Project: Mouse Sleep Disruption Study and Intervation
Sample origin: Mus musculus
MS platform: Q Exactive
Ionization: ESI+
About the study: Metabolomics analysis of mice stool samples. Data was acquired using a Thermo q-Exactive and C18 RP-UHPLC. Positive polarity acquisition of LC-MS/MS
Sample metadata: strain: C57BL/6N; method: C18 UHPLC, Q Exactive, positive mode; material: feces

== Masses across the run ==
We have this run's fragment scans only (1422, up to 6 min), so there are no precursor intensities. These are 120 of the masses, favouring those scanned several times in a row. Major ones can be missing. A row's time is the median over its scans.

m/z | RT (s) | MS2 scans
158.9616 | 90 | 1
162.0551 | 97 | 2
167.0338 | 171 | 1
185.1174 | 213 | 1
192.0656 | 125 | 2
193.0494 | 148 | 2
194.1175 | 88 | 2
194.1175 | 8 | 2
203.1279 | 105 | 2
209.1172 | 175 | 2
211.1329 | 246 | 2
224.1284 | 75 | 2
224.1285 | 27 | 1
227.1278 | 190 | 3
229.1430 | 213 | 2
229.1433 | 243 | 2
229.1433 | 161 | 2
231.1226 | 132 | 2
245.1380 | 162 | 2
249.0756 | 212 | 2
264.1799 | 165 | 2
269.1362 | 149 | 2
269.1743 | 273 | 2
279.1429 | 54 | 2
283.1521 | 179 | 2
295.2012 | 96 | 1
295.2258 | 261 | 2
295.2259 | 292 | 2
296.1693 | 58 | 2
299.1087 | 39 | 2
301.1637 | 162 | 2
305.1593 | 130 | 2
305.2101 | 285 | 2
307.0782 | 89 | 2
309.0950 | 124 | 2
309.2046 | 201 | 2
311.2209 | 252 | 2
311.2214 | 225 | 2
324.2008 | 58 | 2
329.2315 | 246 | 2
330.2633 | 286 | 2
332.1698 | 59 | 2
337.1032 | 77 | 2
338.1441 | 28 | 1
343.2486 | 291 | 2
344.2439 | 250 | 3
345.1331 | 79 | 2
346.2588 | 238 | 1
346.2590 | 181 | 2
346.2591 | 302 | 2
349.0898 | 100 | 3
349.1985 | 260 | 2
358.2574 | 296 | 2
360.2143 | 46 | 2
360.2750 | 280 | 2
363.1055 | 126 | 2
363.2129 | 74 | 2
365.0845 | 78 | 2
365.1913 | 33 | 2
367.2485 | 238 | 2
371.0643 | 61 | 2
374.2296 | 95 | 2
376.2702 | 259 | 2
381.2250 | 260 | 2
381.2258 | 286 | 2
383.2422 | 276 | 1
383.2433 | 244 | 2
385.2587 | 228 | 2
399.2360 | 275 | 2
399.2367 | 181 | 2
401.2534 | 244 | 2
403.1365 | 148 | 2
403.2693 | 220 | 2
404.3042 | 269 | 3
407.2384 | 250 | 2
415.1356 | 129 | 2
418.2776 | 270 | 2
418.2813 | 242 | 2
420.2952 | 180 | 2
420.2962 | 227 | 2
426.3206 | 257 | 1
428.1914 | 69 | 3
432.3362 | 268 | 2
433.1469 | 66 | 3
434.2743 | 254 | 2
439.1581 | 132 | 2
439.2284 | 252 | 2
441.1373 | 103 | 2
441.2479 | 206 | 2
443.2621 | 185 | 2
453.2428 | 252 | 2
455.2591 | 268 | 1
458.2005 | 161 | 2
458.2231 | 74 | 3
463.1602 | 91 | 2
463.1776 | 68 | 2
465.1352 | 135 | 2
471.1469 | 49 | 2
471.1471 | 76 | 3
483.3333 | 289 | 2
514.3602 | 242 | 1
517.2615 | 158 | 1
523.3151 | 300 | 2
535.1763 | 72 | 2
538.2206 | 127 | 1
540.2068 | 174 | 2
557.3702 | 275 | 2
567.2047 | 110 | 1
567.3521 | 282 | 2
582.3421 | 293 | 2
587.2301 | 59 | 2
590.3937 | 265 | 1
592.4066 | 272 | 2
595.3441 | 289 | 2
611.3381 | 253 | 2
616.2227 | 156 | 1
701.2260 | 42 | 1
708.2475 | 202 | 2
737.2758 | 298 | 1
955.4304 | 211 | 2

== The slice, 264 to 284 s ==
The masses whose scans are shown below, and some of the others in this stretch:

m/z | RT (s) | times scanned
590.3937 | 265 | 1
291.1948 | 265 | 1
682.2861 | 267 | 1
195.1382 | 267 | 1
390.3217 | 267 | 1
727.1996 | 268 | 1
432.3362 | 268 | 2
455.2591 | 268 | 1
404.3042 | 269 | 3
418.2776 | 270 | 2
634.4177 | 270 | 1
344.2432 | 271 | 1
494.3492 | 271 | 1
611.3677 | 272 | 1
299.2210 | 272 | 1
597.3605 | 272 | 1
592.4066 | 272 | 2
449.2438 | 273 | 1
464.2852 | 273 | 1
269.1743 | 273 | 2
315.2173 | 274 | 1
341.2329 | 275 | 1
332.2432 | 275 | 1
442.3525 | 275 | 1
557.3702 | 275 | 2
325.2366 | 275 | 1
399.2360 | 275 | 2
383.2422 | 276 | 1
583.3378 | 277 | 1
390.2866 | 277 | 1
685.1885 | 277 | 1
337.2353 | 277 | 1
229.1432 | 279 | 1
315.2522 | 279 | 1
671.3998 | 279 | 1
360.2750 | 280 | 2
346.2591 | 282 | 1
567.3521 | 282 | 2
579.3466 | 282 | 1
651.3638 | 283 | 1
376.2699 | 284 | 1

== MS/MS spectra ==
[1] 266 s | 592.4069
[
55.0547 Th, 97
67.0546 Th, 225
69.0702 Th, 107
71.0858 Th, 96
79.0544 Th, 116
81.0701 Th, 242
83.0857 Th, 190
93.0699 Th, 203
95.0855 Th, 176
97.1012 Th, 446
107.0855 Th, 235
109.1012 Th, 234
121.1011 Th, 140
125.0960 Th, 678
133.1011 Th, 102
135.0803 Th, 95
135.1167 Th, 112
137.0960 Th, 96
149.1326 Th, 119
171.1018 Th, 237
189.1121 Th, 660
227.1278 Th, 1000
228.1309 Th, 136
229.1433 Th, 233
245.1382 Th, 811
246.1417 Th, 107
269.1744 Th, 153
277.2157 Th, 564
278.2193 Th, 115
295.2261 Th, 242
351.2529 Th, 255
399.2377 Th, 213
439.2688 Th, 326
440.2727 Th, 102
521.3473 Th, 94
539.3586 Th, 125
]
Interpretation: Low-mass fragments fit 149.1326 C11H17+, 135.1167 C10H15+, 133.1011 C10H13+, 121.1011 C9H13+, 109.1012 C8H13+, 107.0855 C8H11+, 97.1012 C7H13+, 95.0855 C7H11+, 93.0699 C7H9+, 83.0857 C6H11+, 81.0701 C6H9+, 79.0544 C6H7+, 71.0858 C5H11+, 69.0702 C5H9+, 67.0546 C5H7+, 55.0547 C4H7+.

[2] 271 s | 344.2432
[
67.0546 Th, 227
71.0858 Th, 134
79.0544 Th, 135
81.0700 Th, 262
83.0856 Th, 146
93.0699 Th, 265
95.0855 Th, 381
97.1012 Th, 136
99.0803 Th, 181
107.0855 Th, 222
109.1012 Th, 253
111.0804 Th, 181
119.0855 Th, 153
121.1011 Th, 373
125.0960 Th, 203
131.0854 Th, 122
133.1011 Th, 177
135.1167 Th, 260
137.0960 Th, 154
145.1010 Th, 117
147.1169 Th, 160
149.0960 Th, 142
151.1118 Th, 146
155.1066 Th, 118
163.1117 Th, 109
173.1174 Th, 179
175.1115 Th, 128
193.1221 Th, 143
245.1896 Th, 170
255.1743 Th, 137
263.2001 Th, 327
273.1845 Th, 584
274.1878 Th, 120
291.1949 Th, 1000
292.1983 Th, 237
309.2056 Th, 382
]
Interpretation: Likely formula C18H30O5 ([M+NH4]+, ion C18H34NO5+).
Annotated peaks: m/z 309.2056 C18H29O4+; m/z 291.1949 C18H27O3+; m/z 273.1845 C18H25O2+; m/z 263.2001 C17H27O2+; m/z 255.1743 C18H23O+; m/z 245.1896 C17H25O+; m/z 175.1115 C12H15O+; m/z 173.1174 C9H17O3+; m/z 163.1117 C11H15O+; m/z 155.1066 C9H15O2+; m/z 151.1118 C10H15O+; m/z 149.0960 C10H13O+; m/z 147.1169 C11H15+; m/z 145.1010 C11H13+; m/z 137.0960 C9H13O+; m/z 135.1167 C10H15+; m/z 133.1011 C10H13+; m/z 131.0854 C10H11+; m/z 125.0960 C8H13O+; m/z 121.1011 C9H13+; m/z 119.0855 C9H11+; m/z 111.0804 C7H11O+; m/z 109.1012 C8H13+; m/z 107.0855 C8H11+; m/z 99.0803 C6H11O+; m/z 97.1012 C7H13+; m/z 95.0855 C7H11+; m/z 93.0699 C7H9+; m/z 83.0856 C6H11+; m/z 81.0700 C6H9+; m/z 79.0544 C6H7+; m/z 71.0858 C5H11+; m/z 67.0546 C5H7+

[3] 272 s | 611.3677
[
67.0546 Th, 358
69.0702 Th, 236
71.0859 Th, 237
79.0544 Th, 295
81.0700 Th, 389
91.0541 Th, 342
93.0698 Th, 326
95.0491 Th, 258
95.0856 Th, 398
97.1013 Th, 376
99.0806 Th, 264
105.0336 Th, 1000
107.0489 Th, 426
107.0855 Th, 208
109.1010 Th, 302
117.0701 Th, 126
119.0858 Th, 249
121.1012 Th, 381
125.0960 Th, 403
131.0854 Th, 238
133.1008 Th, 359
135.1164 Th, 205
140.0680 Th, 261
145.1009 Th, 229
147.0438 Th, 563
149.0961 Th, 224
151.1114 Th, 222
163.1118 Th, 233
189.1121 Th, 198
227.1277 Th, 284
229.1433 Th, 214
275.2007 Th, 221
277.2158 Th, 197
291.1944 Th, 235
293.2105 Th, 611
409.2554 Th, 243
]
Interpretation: Low-mass fragments fit 145.1009 C11H13+, 135.1164 C10H15+, 133.1008 C10H13+, 131.0854 C10H11+, 121.1012 C9H13+, 119.0858 C9H11+, 117.0701 C9H9+, 109.1010 C8H13+, 107.0855 C8H11+, 97.1013 C7H13+, 95.0856 C7H11+, 93.0698 C7H9+, 91.0541 C7H7+, 81.0700 C6H9+, 79.0544 C6H7+, 71.0859 C5H11+, 69.0702 C5H9+, 67.0546 C5H7+. Possible markers: 91.0541 (benzyl or tropylium).

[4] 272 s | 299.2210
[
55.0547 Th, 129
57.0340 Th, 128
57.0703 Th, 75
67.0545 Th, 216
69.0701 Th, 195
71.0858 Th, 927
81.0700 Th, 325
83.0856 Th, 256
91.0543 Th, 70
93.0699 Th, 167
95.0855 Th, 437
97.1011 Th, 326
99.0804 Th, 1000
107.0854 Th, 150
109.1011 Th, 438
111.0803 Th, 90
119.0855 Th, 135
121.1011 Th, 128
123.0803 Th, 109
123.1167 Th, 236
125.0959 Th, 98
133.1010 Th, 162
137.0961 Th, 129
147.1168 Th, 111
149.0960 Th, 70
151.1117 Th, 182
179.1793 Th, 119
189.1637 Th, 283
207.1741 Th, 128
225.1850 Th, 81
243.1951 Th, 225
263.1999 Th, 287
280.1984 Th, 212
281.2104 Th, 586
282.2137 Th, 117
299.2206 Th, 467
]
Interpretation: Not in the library, but it fragments like FA 18:2;O offset by +1.9793 = +O -CH2. Likely C17H30O4, observed as [M+H]+. The scaffold is a hypothesis.
Annotated peaks: m/z 299.2206 precursor; m/z 281.2104 C17H29O3+; m/z 263.1999 C17H27O2+; m/z 151.1117 C10H15O+; m/z 149.0960 C10H13O+; m/z 147.1168 C11H15+; m/z 137.0961 C9H13O+; m/z 133.1010 C10H13+; m/z 125.0959 C8H13O+; m/z 123.1167 C9H15+; m/z 123.0803 C8H11O+; m/z 121.1011 C9H13+; m/z 119.0855 C9H11+; m/z 111.0803 C7H11O+; m/z 109.1011 C8H13+; m/z 107.0854 C8H11+; m/z 99.0804 C6H11O+; m/z 97.1011 C7H13+; m/z 95.0855 C7H11+; m/z 93.0699 C7H9+; m/z 91.0543 C7H7+; m/z 83.0856 C6H11+; m/z 81.0700 C6H9+; m/z 71.0858 C5H11+; m/z 69.0701 C5H9+; m/z 67.0545 C5H7+; m/z 57.0703 C4H9+; m/z 57.0340 C3H5O+; m/z 55.0547 C4H7+

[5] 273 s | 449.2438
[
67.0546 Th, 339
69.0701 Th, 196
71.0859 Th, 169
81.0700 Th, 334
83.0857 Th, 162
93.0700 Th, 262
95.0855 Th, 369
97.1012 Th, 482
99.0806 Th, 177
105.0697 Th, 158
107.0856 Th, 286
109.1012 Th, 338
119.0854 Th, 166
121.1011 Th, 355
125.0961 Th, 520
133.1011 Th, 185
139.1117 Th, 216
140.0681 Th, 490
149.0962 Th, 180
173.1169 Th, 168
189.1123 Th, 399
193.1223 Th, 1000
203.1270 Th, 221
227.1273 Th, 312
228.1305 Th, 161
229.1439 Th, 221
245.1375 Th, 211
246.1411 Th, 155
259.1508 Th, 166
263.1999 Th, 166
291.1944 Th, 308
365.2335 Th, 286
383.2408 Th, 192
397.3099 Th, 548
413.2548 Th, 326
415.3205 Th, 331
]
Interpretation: Low-mass fragments fit 133.1011 C10H13+, 121.1011 C9H13+, 119.0854 C9H11+, 109.1012 C8H13+, 107.0856 C8H11+, 105.0697 C8H9+, 97.1012 C7H13+, 95.0855 C7H11+, 93.0700 C7H9+, 83.0857 C6H11+, 81.0700 C6H9+, 71.0859 C5H11+, 69.0701 C5H9+, 67.0546 C5H7+.

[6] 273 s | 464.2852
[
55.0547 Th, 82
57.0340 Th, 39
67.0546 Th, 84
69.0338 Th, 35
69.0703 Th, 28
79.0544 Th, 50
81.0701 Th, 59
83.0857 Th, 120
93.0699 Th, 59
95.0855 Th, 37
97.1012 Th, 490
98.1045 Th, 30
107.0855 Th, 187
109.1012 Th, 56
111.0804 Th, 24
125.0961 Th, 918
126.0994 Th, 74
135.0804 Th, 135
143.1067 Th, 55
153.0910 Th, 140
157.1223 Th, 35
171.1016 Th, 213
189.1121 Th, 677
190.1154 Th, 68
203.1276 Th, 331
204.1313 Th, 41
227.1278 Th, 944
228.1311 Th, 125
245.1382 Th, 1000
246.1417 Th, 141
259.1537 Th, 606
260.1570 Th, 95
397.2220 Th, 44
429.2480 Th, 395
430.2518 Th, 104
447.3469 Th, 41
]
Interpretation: Likely formula C22H38O9 ([M+NH4]+, ion C22H42NO9+).
Annotated peaks: m/z 429.2480 C22H37O8+; m/z 397.2220 C21H33O7+; m/z 259.1537 C13H23O5+; m/z 245.1382 C12H21O5+; m/z 227.1278 C12H19O4+; m/z 203.1276 C10H19O4+; m/z 189.1121 C9H17O4+; m/z 171.1016 C9H15O3+; m/z 153.0910 C9H13O2+; m/z 143.1067 C8H15O2+; m/z 135.0804 C9H11O+; m/z 125.0961 C8H13O+; m/z 109.1012 C8H13+; m/z 107.0855 C8H11+; m/z 97.1012 C7H13+; m/z 93.0699 C7H9+; m/z 83.0857 C6H11+; m/z 81.0701 C6H9+; m/z 79.0544 C6H7+; m/z 67.0546 C5H7+; m/z 55.0547 C4H7+
Ranked candidates for C22H38O9 [M+NH4]+: 0.05 COC(=O)CCCCCCCC(=O)OCC(O)COC(=O)CCCCCCCC(=O)O (in silico); 0.04 COC(=O)CCCCCCCC(=O)OC(CO)COC(=O)CCCCCCCC(=O)O (in silico); 0.04 COC(=O)CCCCCCCC(=O)OCC(CO)OC(=O)CCCCCCCC(=O)O (in silico); 0.87 not listed

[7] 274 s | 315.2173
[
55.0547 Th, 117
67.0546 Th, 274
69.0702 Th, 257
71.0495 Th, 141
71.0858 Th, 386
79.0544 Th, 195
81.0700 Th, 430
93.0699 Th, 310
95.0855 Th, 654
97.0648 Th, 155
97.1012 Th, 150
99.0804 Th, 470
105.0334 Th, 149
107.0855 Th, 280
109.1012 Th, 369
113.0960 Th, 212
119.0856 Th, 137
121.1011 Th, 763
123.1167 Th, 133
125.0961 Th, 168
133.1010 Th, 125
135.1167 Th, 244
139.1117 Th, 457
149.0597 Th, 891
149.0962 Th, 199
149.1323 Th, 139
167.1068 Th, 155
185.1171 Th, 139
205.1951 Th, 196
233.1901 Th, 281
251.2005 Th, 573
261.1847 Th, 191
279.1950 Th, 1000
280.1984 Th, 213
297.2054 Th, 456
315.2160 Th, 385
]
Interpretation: Ion formula C17H31O5+; adduct and structure open.
Annotated peaks: m/z 315.2160 precursor; m/z 297.2054 C17H29O4+; m/z 279.1950 C17H27O3+; m/z 261.1847 C17H25O2+; m/z 251.2005 C16H27O2+; m/z 233.1901 C16H25O+; m/z 205.1951 C15H25+; m/z 185.1171 C10H17O3+; m/z 167.1068 C10H15O2+; m/z 149.1323 C11H17+; m/z 149.0962 C10H13O+; m/z 149.0597 C9H9O2+; m/z 139.1117 C9H15O+; m/z 135.1167 C10H15+; m/z 133.1010 C10H13+; m/z 125.0961 C8H13O+; m/z 123.1167 C9H15+; m/z 121.1011 C9H13+; m/z 119.0856 C9H11+; m/z 113.0960 C7H13O+; m/z 109.1012 C8H13+; m/z 107.0855 C8H11+; m/z 105.0334 C7H5O+; m/z 99.0804 C6H11O+; m/z 97.1012 C7H13+; m/z 97.0648 C6H9O+; m/z 95.0855 C7H11+; m/z 93.0699 C7H9+; m/z 81.0700 C6H9+; m/z 79.0544 C6H7+; m/z 71.0858 C5H11+; m/z 71.0495 C4H7O+; m/z 69.0702 C5H9+; m/z 67.0546 C5H7+; m/z 55.0547 C4H7+

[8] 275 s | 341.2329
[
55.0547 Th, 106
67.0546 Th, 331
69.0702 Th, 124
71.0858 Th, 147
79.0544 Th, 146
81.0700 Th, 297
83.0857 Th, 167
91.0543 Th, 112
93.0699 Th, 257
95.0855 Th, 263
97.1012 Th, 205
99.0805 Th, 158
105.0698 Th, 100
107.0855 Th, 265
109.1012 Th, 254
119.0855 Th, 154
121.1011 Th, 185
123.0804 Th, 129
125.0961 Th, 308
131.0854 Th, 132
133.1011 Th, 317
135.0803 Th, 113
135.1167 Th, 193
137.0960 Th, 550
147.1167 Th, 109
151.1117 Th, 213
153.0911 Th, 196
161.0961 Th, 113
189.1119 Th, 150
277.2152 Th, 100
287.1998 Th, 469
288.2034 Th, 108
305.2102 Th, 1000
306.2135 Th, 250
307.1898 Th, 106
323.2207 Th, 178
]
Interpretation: Ion formula C19H33O5+; adduct and structure open.
Annotated peaks: m/z 323.2207 C19H31O4+; m/z 307.1898 C18H27O4+; m/z 305.2102 C19H29O3+; m/z 287.1998 C19H27O2+; m/z 277.2152 C18H29O2+; m/z 189.1119 C9H17O4+; m/z 161.0961 C11H13O+; m/z 153.0911 C9H13O2+; m/z 151.1117 C10H15O+; m/z 147.1167 C11H15+; m/z 137.0960 C9H13O+; m/z 135.1167 C10H15+; m/z 135.0803 C9H11O+; m/z 133.1011 C10H13+; m/z 131.0854 C10H11+; m/z 125.0961 C8H13O+; m/z 123.0804 C8H11O+; m/z 121.1011 C9H13+; m/z 119.0855 C9H11+; m/z 109.1012 C8H13+; m/z 107.0855 C8H11+; m/z 105.0698 C8H9+; m/z 99.0805 C6H11O+; m/z 97.1012 C7H13+; m/z 95.0855 C7H11+; m/z 93.0699 C7H9+; m/z 91.0543 C7H7+; m/z 83.0857 C6H11+; m/z 81.0700 C6H9+; m/z 79.0544 C6H7+; m/z 71.0858 C5H11+; m/z 69.0702 C5H9+; m/z 67.0546 C5H7+; m/z 55.0547 C4H7+

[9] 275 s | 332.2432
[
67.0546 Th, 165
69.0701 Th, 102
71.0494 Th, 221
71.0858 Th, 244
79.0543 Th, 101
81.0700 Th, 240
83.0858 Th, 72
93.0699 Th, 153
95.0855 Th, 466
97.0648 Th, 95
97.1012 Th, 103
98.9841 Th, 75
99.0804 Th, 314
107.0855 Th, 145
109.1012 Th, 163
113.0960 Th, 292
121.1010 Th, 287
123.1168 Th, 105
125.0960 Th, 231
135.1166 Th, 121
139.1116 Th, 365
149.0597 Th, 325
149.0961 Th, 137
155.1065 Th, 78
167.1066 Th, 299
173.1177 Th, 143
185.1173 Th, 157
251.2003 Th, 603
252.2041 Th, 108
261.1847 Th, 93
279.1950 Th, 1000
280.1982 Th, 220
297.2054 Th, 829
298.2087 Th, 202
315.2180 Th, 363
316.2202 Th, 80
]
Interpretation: [M+NH4]+ of C17H30O5; a weak lead is 5-oxoheptadecanedioic acid, O=C(O)CCCCCCCCCCCC(=O)CCCC(=O)O or something close to it. Class: Fatty Acyls.
Annotated peaks: m/z 315.2180 C17H31O5+; m/z 297.2054 C17H29O4+; m/z 279.1950 C17H27O3+; m/z 261.1847 C17H25O2+; m/z 251.2003 C16H27O2+; m/z 185.1173 C10H17O3+; m/z 173.1177 C9H17O3+; m/z 167.1066 C10H15O2+; m/z 155.1065 C9H15O2+; m/z 149.0961 C10H13O+; m/z 149.0597 C9H9O2+; m/z 139.1116 C9H15O+; m/z 135.1166 C10H15+; m/z 125.0960 C8H13O+; m/z 123.1168 C9H15+; m/z 121.1010 C9H13+; m/z 113.0960 C7H13O+; m/z 109.1012 C8H13+; m/z 107.0855 C8H11+; m/z 99.0804 C6H11O+; m/z 97.1012 C7H13+; m/z 97.0648 C6H9O+; m/z 95.0855 C7H11+; m/z 93.0699 C7H9+; m/z 83.0858 C6H11+; m/z 81.0700 C6H9+; m/z 79.0543 C6H7+; m/z 71.0858 C5H11+; m/z 71.0494 C4H7O+; m/z 69.0701 C5H9+; m/z 67.0546 C5H7+

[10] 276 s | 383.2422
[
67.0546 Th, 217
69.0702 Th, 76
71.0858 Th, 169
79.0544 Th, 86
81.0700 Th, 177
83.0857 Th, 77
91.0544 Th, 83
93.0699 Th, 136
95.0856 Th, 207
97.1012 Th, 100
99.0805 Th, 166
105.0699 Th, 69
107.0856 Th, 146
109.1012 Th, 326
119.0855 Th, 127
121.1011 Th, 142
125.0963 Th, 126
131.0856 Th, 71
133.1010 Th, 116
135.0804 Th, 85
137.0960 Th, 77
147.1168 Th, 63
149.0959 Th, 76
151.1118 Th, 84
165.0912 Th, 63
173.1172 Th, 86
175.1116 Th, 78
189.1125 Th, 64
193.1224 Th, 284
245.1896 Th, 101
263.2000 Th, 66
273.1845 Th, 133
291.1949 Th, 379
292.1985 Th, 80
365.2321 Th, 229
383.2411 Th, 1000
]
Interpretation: Best ion formula, uncertain: C21H35O6+. Another ion of the same compound would help confirm this.
Annotated peaks: m/z 383.2411 precursor; m/z 365.2321 C21H33O5+; m/z 291.1949 C18H27O3+; m/z 273.1845 C18H25O2+; m/z 263.2000 C17H27O2+; m/z 245.1896 C17H25O+; m/z 193.1224 C12H17O2+; m/z 189.1125 C9H17O4+; m/z 175.1116 C12H15O+; m/z 173.1172 C9H17O3+; m/z 165.0912 C10H13O2+; m/z 151.1118 C10H15O+; m/z 149.0959 C10H13O+; m/z 147.1168 C11H15+; m/z 137.0960 C9H13O+; m/z 135.0804 C9H11O+; m/z 133.1010 C10H13+; m/z 131.0856 C10H11+; m/z 125.0963 C8H13O+; m/z 121.1011 C9H13+; m/z 119.0855 C9H11+; m/z 109.1012 C8H13+; m/z 107.0856 C8H11+; m/z 105.0699 C8H9+; m/z 99.0805 C6H11O+; m/z 97.1012 C7H13+; m/z 95.0856 C7H11+; m/z 93.0699 C7H9+; m/z 91.0544 C7H7+; m/z 83.0857 C6H11+; m/z 81.0700 C6H9+; m/z 79.0544 C6H7+; m/z 71.0858 C5H11+; m/z 69.0702 C5H9+; m/z 67.0546 C5H7+

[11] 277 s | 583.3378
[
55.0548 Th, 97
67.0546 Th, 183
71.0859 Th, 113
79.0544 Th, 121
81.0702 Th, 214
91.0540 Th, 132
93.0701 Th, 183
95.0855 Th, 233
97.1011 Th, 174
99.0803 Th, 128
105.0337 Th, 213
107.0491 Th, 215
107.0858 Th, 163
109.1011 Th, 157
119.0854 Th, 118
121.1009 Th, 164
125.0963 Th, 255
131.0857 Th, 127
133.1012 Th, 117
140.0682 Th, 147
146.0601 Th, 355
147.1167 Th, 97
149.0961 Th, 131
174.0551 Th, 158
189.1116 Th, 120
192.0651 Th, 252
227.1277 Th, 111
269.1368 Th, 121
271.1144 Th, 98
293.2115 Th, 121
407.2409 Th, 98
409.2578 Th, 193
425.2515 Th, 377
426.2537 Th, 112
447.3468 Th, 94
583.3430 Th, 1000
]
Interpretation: Ranked ion formulas (unconfirmed): C33H47N2O7+, score 0.09. Low-mass fragments fit 147.1167 C11H15+, 133.1012 C10H13+, 131.0857 C10H11+, 121.1009 C9H13+, 119.0854 C9H11+, 109.1011 C8H13+, 107.0858 C8H11+, 97.1011 C7H13+, 95.0855 C7H11+, 93.0701 C7H9+, 91.0540 C7H7+, 81.0702 C6H9+, 79.0544 C6H7+, 71.0859 C5H11+, 67.0546 C5H7+, 55.0548 C4H7+. Possible markers: 91.0540 (benzyl or tropylium).

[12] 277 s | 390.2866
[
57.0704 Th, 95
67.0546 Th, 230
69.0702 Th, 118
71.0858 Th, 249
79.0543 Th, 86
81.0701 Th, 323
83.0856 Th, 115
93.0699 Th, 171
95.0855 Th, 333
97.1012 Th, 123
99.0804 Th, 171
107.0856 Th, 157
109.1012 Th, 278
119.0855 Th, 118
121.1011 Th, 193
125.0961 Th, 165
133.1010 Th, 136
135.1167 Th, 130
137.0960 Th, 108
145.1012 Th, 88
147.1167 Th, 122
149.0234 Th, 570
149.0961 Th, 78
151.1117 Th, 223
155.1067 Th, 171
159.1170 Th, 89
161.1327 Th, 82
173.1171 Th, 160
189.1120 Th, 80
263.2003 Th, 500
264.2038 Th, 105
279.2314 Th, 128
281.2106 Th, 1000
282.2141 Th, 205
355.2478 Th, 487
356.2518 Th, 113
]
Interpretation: Low-mass fragments fit 161.1327 C12H17+, 159.1170 C12H15+, 147.1167 C11H15+, 145.1012 C11H13+, 135.1167 C10H15+, 133.1010 C10H13+, 121.1011 C9H13+, 119.0855 C9H11+, 109.1012 C8H13+, 107.0856 C8H11+, 97.1012 C7H13+, 95.0855 C7H11+, 93.0699 C7H9+, 83.0856 C6H11+, 81.0701 C6H9+, 79.0543 C6H7+, 71.0858 C5H11+, 69.0702 C5H9+, 67.0546 C5H7+, 57.0704 C4H9+.

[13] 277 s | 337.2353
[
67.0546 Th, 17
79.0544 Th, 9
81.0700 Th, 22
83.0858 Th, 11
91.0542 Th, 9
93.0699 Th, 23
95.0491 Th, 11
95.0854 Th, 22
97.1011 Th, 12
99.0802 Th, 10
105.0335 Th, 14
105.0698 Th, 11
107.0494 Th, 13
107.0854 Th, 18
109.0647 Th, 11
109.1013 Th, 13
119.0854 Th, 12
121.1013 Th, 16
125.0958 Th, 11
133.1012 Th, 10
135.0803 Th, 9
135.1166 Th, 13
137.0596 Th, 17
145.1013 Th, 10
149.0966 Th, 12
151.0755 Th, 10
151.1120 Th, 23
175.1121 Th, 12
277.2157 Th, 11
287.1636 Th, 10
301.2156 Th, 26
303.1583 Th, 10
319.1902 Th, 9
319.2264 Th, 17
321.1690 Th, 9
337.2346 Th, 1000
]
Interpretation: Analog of FA 18:4;O; mass difference +44.0262, +C2H4O. So [M+H]+ of C20H32O4. The link is tentative.
Annotated peaks: m/z 337.2346 precursor; m/z 319.2264 C20H31O3+; m/z 301.2156 C20H29O2+; m/z 175.1121 C12H15O+; m/z 151.1120 C10H15O+; m/z 151.0755 C9H11O2+; m/z 149.0966 C10H13O+; m/z 145.1013 C11H13+; m/z 135.1166 C10H15+; m/z 135.0803 C9H11O+; m/z 133.1012 C10H13+; m/z 125.0958 C8H13O+; m/z 121.1013 C9H13+; m/z 119.0854 C9H11+; m/z 109.1013 C8H13+; m/z 107.0854 C8H11+; m/z 107.0494 C7H7O+; m/z 105.0698 C8H9+; m/z 99.0802 C6H11O+; m/z 97.1011 C7H13+; m/z 95.0854 C7H11+; m/z 95.0491 C6H7O+; m/z 93.0699 C7H9+; m/z 91.0542 C7H7+; m/z 83.0858 C6H11+; m/z 81.0700 C6H9+; m/z 79.0544 C6H7+; m/z 67.0546 C5H7+

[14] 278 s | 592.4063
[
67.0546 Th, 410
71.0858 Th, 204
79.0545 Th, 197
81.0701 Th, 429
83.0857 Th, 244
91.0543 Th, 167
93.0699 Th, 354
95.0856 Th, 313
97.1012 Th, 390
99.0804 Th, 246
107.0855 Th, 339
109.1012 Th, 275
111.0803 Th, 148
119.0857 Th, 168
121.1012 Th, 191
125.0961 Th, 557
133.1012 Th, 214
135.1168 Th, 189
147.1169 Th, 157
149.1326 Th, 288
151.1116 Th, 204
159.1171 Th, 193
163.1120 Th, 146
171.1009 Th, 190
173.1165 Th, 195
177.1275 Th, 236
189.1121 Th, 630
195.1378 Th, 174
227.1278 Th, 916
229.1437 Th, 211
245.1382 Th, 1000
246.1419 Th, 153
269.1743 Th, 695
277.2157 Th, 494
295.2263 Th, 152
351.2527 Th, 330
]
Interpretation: Best ion formula, uncertain: C30H58NO10+. Another ion of the same compound would help confirm this.
Annotated peaks: m/z 295.2263 C18H31O3+; m/z 277.2157 C18H29O2+; m/z 269.1743 C15H25O4+; m/z 245.1382 C12H21O5+; m/z 229.1437 C12H21O4+; m/z 227.1278 C12H19O4+; m/z 195.1378 C12H19O2+; m/z 189.1121 C9H17O4+; m/z 177.1275 C12H17O+; m/z 173.1165 C9H17O3+; m/z 171.1009 C9H15O3+; m/z 163.1120 C11H15O+; m/z 159.1171 C12H15+; m/z 151.1116 C10H15O+; m/z 149.1326 C11H17+; m/z 147.1169 C11H15+; m/z 135.1168 C10H15+; m/z 133.1012 C10H13+; m/z 125.0961 C8H13O+; m/z 121.1012 C9H13+; m/z 119.0857 C9H11+; m/z 111.0803 C7H11O+; m/z 109.1012 C8H13+; m/z 107.0855 C8H11+; m/z 99.0804 C6H11O+; m/z 97.1012 C7H13+; m/z 95.0856 C7H11+; m/z 93.0699 C7H9+; m/z 91.0543 C7H7+; m/z 83.0857 C6H11+; m/z 81.0701 C6H9+; m/z 79.0545 C6H7+; m/z 71.0858 C5H11+; m/z 67.0546 C5H7+

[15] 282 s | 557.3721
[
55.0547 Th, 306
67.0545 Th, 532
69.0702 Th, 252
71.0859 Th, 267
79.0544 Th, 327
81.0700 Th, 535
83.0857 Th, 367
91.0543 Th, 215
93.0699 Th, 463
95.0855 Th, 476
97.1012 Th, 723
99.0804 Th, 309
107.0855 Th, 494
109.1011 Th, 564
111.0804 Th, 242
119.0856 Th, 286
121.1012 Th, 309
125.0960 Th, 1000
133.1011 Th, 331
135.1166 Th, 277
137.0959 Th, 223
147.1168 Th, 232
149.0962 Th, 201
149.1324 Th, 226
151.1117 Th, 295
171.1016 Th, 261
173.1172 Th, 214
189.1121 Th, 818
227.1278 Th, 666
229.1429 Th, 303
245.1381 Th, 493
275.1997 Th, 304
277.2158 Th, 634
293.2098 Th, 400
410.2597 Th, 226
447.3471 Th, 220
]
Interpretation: Low-mass fragments fit 149.1324 C11H17+, 147.1168 C11H15+, 135.1166 C10H15+, 133.1011 C10H13+, 121.1012 C9H13+, 119.0856 C9H11+, 109.1011 C8H13+, 107.0855 C8H11+, 97.1012 C7H13+, 95.0855 C7H11+, 93.0699 C7H9+, 91.0543 C7H7+, 83.0857 C6H11+, 81.0700 C6H9+, 79.0544 C6H7+, 71.0859 C5H11+, 69.0702 C5H9+, 67.0545 C5H7+, 55.0547 C4H7+. Possible markers: 91.0543 (benzyl or tropylium).

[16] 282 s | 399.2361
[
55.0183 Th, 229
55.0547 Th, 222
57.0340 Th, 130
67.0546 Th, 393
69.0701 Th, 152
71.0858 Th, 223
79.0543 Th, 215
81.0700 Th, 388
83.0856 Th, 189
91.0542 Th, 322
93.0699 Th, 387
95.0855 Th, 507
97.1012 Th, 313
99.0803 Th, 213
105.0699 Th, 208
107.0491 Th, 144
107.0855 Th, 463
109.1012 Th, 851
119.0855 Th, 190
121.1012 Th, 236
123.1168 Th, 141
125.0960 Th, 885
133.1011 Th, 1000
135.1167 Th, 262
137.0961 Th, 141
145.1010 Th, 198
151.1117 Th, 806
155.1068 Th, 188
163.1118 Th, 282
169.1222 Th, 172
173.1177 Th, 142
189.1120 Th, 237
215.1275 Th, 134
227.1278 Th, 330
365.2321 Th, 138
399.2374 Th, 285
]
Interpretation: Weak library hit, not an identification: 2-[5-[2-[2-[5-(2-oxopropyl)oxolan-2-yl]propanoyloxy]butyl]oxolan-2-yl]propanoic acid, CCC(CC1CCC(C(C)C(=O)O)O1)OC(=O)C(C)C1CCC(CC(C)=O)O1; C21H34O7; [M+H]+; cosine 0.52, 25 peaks. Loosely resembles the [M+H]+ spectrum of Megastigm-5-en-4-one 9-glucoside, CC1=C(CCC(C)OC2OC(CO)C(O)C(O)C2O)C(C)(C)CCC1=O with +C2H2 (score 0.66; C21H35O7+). Ranked ion formulas (unconfirmed): C21H35O7+, score 0.41. Low-mass fragments fit 173.1177 C9H17O3+, 145.1010 C11H13+, 135.1167 C10H15+, 133.1011 C10H13+, 123.1168 C9H15+, 121.1012 C9H13+, 119.0855 C9H11+, 109.1012 C8H13+, 107.0855 C8H11+, 105.0699 C8H9+, 97.1012 C7H13+, 95.0855 C7H11+, 93.0699 C7H9+, 91.0542 C7H7+, 83.0856 C6H11+, 81.0700 C6H9+, 79.0543 C6H7+, 71.0858 C5H11+, 69.0701 C5H9+, 67.0546 C5H7+, 57.0340 C3H5O+, 55.0547 C4H7+, 55.0183 C3H3O+. Possible markers: 91.0542 (benzyl or tropylium).

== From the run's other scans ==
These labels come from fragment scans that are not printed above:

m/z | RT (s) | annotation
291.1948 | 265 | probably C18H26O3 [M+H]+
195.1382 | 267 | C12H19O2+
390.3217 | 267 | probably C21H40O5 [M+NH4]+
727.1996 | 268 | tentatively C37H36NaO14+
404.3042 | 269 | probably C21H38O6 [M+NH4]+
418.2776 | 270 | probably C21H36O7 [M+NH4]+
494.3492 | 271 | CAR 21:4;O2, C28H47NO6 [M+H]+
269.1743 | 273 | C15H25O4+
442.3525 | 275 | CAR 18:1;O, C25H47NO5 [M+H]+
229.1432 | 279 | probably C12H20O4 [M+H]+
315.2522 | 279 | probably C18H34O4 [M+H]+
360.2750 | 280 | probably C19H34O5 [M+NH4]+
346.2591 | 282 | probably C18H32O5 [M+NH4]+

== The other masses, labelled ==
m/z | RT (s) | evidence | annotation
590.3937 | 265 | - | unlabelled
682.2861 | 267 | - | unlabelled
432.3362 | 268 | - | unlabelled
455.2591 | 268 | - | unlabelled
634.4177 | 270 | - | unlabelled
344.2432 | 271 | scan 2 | probably C18H30O5 [M+NH4]+
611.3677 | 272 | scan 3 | unlabelled
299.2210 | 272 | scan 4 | probably C17H30O4 [M+H]+
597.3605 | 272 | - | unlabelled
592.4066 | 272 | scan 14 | tentatively C30H58NO10+
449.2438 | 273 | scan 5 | unlabelled
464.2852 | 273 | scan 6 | probably C22H38O9 [M+NH4]+
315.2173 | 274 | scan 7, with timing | probably [M+H]+ of the molecule that gives 332.2432 (tentatively 5-oxoheptadecanedioic acid or an isomer)
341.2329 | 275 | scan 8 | C19H33O5+
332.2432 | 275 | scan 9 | tentatively 5-oxoheptadecanedioic acid or an isomer, C17H30O5 [M+NH4]+
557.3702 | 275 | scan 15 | unlabelled
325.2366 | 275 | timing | probably [M+H-H2O]+ of the molecule that gives 360.2750 (C19H34O5)
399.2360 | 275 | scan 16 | unlabelled
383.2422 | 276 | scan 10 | tentatively C21H35O6+
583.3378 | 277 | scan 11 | unlabelled
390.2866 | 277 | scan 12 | unlabelled
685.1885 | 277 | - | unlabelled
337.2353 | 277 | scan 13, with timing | probably C20H32O4 [M+H]+, though it may just be [M+Na]+ of the molecule that gives 315.2522 (C18H34O4)
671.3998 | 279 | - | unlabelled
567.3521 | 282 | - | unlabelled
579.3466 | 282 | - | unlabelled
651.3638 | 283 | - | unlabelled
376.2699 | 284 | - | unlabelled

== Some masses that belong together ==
- At 275 s, 2 masses probably come from one molecule, tentatively 5-oxoheptadecanedioic acid or an isomer (C17H30O5): 332.2432 [M+NH4]+ and 315.2173 [M+H]+.
- At 280 s, 2 masses probably come from one molecule, C19H34O5: 360.2750 [M+NH4]+ and 325.2366 [M+H-H2O]+.